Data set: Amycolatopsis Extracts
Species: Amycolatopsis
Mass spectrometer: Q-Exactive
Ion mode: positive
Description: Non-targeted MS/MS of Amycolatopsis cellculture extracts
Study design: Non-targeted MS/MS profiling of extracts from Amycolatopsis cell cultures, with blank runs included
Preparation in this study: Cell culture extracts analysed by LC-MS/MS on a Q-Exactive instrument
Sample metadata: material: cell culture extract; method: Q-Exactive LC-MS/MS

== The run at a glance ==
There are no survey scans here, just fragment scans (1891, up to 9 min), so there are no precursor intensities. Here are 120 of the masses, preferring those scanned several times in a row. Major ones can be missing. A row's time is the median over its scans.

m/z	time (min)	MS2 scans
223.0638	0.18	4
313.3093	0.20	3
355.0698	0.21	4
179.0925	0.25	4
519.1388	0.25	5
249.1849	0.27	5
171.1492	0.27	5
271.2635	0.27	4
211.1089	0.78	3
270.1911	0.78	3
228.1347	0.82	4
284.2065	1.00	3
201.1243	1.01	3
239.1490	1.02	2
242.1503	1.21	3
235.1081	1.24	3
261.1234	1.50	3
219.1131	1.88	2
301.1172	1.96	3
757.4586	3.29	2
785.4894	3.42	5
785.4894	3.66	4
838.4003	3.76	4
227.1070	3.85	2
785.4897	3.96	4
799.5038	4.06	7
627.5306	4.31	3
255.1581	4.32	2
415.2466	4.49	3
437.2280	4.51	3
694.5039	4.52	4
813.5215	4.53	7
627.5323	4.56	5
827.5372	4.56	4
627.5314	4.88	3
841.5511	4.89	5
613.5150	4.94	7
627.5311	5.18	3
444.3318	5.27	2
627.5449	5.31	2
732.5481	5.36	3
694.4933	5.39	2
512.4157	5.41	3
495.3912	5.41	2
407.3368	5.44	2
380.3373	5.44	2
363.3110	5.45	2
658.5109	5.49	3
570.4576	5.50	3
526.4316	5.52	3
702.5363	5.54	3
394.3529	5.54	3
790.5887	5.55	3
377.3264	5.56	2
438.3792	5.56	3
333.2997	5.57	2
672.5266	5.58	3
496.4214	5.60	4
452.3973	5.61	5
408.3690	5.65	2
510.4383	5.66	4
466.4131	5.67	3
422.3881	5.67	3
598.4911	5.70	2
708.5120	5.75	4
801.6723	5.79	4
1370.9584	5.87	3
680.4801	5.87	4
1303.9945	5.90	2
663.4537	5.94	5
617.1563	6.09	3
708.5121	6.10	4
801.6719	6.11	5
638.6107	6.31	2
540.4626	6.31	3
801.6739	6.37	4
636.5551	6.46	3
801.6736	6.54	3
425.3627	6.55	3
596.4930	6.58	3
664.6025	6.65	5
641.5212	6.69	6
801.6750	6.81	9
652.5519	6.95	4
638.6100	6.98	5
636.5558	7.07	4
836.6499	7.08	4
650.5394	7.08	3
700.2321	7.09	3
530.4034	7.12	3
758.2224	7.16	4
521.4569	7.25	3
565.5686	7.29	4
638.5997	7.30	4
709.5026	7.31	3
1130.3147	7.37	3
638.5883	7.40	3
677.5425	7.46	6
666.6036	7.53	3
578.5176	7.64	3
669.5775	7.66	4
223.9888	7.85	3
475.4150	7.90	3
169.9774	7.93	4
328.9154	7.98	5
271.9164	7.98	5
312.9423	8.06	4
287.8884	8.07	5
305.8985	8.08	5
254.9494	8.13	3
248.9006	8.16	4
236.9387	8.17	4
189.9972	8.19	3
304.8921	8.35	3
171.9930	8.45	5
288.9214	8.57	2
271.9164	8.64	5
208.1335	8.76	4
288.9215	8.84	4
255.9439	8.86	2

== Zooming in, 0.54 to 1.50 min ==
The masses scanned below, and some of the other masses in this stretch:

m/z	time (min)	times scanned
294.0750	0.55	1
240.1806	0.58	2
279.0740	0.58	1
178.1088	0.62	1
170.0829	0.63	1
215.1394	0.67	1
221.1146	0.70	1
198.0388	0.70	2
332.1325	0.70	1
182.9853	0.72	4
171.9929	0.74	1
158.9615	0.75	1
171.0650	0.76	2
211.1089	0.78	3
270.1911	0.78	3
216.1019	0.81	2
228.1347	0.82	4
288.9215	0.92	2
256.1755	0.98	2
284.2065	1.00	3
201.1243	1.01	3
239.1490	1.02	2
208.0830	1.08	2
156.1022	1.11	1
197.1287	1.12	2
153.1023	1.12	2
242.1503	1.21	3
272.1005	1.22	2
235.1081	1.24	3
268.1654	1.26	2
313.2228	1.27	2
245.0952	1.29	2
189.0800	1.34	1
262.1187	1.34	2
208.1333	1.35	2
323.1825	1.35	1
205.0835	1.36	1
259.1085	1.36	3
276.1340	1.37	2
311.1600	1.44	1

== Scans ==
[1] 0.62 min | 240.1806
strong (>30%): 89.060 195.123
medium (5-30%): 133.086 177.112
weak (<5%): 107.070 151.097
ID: [M+NH4]+ of C10H22O5, probably 3,6,9,12-Tetraoxatetradecan-1-ol, CCOCCOCCOCCOCCO. Estimated probability 0.73. Class: Organooxygen compounds.
Possible structures for C10H22O5 [M+NH4]+ (probability): 3,6,9,12-Tetraoxatetradecan-1-ol, CCOCCOCCOCCOCCO, p=0.73 | something else, p=0.27
Fragment ions: 195.123 C8H19O5+ | 177.112 C8H17O4+ | 151.097 C6H15O4+ from *OCCOCCOCCO | 107.070 C4H11O3+ from *OCCOCCO | 89.060 C4H9O2+

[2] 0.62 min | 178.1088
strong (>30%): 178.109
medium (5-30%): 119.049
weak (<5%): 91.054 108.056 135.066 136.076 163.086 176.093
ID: C8H12N5+; most likely C8H11N5 as [M+H]+. No structure assigned.

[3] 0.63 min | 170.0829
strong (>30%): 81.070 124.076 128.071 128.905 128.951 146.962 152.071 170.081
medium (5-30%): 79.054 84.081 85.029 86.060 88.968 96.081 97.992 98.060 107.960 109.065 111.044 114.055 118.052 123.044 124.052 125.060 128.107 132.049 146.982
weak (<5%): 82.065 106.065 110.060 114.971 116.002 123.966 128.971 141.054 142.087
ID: Low-mass fragments fit 152.071 C8H10NO2+, 123.044 C7H7O2+, 114.055 C5H8NO2+, 96.081 C6H10N+, 86.060 C4H8NO+, 85.029 C4H5O2+, 84.081 C5H10N+, 81.070 C6H9+, 79.054 C6H7+.

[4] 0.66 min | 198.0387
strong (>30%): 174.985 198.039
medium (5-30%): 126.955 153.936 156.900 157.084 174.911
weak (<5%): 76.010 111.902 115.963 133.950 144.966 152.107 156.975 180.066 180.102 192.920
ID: Reads as inorganic or metal-containing ion. Estimated probability 0.80.

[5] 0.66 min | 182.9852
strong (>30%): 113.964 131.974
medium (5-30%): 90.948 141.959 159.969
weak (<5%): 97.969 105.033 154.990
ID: Reads as inorganic or metal-containing ion. Estimated probability 0.80.

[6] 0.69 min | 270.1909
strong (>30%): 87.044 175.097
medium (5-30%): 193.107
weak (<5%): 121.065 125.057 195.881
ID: Best ion formula, uncertain: C11H28NO6+. Estimated probability 0.50.
Fragment ions: 193.107 C8H17O5+ | 175.097 C8H15O4+ | 87.044 C4H7O2+

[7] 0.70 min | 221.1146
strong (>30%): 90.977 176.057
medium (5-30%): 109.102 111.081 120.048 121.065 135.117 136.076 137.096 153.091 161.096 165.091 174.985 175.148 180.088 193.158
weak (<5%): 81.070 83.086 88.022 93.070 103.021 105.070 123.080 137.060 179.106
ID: Mass differences fit C2H7N to 176.057. Low-mass fragments fit 137.096 C9H13O+, 135.117 C10H15+, 109.102 C8H13+.

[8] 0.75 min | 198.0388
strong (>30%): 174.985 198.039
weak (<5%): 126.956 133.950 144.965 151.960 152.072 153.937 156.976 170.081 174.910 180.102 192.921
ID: Reads as inorganic or metal-containing ion. Estimated probability 0.80.

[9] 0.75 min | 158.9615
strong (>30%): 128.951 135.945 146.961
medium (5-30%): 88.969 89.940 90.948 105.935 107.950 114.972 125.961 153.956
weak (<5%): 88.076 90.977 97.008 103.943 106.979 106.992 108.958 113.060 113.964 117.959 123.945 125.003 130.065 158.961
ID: Reads as salt cluster ion. Estimated probability 0.80.

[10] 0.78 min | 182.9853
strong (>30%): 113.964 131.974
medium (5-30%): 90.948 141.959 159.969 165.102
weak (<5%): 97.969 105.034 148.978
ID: Reads as inorganic or metal-containing ion. Estimated probability 0.80.

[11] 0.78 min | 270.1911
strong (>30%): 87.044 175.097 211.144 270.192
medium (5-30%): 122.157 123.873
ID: Best ion formula, uncertain: C12H24N5O2+. A better scan would help confirm this.

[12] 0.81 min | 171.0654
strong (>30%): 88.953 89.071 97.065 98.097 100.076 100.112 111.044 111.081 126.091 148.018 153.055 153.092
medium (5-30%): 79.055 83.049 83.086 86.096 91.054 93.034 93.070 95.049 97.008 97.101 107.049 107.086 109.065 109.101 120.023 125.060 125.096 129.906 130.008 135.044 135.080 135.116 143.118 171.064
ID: Mass differences fit H2O to 153.055, 2 H2O to 135.044, C2H4O2 to 111.044, C2H2O3 to 97.065. Low-mass fragments fit 111.081 C7H11O+, 97.065 C6H9O+, 93.070 C7H9+, 91.054 C7H7+, 89.071 C3H9N2O+, 83.086 C6H11+, 83.049 C5H7O+, 79.055 C6H7+. Possible markers: 91.054 (benzyl or tropylium).

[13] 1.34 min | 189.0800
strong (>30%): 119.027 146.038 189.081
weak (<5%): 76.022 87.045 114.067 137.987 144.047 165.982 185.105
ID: C6H13N4OS+; most likely C6H12N4OS as [M+H]+. No structure assigned. Estimated probability 0.77.
Possible structures for C6H12N4OS [M+H]+ (probability): CN(C)c1nsc(OCCN)n1 (in silico), p=0.14 | something else, p=0.86
Fragment ions: 189.081 C6H13N4OS+ (precursor) | 146.038 C4H8N3OS+ | 119.027 C3H7N2OS+ | 114.067 C4H8N3O+ | 76.022 C2H6NS+

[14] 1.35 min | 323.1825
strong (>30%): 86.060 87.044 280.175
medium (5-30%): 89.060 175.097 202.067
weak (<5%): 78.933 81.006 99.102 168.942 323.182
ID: Low-mass fragments fit 89.060 C4H9O2+, 87.044 C4H7O2+, 86.060 C4H8NO+. Possible markers: 89.060 (polyethylene glycol unit). Tentative formulas, best first: C14H31N2O2S2+, score 0.17; C13H27N2O7+, score 0.14.

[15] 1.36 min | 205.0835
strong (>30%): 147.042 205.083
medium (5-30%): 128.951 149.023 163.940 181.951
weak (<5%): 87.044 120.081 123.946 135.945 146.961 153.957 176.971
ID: Best ion formula, uncertain: C10H14NaO3+.

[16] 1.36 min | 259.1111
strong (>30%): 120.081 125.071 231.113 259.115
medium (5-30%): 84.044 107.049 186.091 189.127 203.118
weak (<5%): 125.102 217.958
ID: Best ion formula, uncertain: C11H19N2O3S+. Estimated probability 0.51.
Fragment ions: 125.071 C6H9N2O+ | 120.081 C8H10N+ | 107.049 C7H7O+ | 84.044 C4H6NO+

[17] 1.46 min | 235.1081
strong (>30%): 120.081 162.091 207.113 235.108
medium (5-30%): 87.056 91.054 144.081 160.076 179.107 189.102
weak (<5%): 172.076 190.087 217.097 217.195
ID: Tentatively CYCLO(-PHE-SER), O=C1NC(Cc2ccccc2)C(=O)NC1CO or a related isomer (C12H14N2O3, [M+H]+). Estimated probability 0.61. Class: Carboxylic acids and derivatives.
Fragment ions: 235.108 C12H15N2O3+ (precursor) | 207.113 C11H15N2O2+ | 189.102 C11H13N2O+ | 179.107 C11H15O2+ | 162.091 C10H12NO+ | 160.076 C10H10NO+ | 144.081 C10H10N+ | 120.081 C8H10N+ | 91.054 C7H7+ | 87.056 C3H7N2O+

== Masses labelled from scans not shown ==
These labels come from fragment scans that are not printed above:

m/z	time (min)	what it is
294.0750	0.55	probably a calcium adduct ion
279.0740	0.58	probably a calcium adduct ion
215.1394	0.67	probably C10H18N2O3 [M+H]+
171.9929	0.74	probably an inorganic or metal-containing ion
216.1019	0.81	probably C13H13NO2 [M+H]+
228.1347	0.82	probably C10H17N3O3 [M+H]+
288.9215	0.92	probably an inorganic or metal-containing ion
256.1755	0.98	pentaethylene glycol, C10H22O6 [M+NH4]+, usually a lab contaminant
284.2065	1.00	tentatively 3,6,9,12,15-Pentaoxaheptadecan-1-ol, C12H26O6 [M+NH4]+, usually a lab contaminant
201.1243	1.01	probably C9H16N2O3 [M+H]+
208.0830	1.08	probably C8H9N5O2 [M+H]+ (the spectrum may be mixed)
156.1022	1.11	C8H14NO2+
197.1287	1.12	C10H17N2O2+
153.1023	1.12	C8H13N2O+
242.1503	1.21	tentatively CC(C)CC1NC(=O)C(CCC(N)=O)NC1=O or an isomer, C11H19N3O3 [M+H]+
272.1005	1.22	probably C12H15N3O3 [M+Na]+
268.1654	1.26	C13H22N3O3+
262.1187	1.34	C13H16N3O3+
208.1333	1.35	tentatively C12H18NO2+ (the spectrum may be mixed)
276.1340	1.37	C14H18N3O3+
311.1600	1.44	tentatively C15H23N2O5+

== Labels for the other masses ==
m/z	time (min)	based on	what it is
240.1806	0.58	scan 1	likely 3,6,9,12-Tetraoxatetradecan-1-ol, C10H22O5 [M+NH4]+, usually a lab contaminant
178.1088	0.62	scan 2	probably C8H11N5 [M+H]+
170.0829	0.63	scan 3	not assigned
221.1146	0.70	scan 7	not assigned
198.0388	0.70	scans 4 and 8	probably an inorganic or metal-containing ion
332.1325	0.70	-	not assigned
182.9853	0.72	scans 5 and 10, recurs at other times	probably an inorganic or metal-containing ion (perhaps background, or a peak's tail)
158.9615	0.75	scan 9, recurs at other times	probably a salt cluster ion (perhaps background, or a peak's tail)
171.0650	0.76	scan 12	not assigned
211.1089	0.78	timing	probably [M+H-NH3]+ of the molecule that gives 228.1347 (C10H17N3O3)
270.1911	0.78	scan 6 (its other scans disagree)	tentatively C11H28NO6+
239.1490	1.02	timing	probably [M+H]+ of the molecule that gives 256.1755 (pentaethylene glycol), usually a lab contaminant
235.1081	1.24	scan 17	tentatively CYCLO(-PHE-SER) or an isomer, C12H14N2O3 [M+H]+
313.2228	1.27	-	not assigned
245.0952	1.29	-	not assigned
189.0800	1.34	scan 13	probably C6H12N4OS [M+H]+
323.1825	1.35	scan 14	not assigned
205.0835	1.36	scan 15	tentatively C10H14NaO3+
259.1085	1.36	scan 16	tentatively C11H19N2O3S+

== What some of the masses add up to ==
- At 0.82 min, 2 masses probably come from one molecule, C10H17N3O3: 228.1347 [M+H]+ and 211.1089 [M+H-NH3]+.
- At 0.98 min, 2 masses probably come from one molecule, pentaethylene glycol (C10H22O6), usually a lab contaminant: 256.1755 [M+NH4]+ and 239.1490 [M+H]+.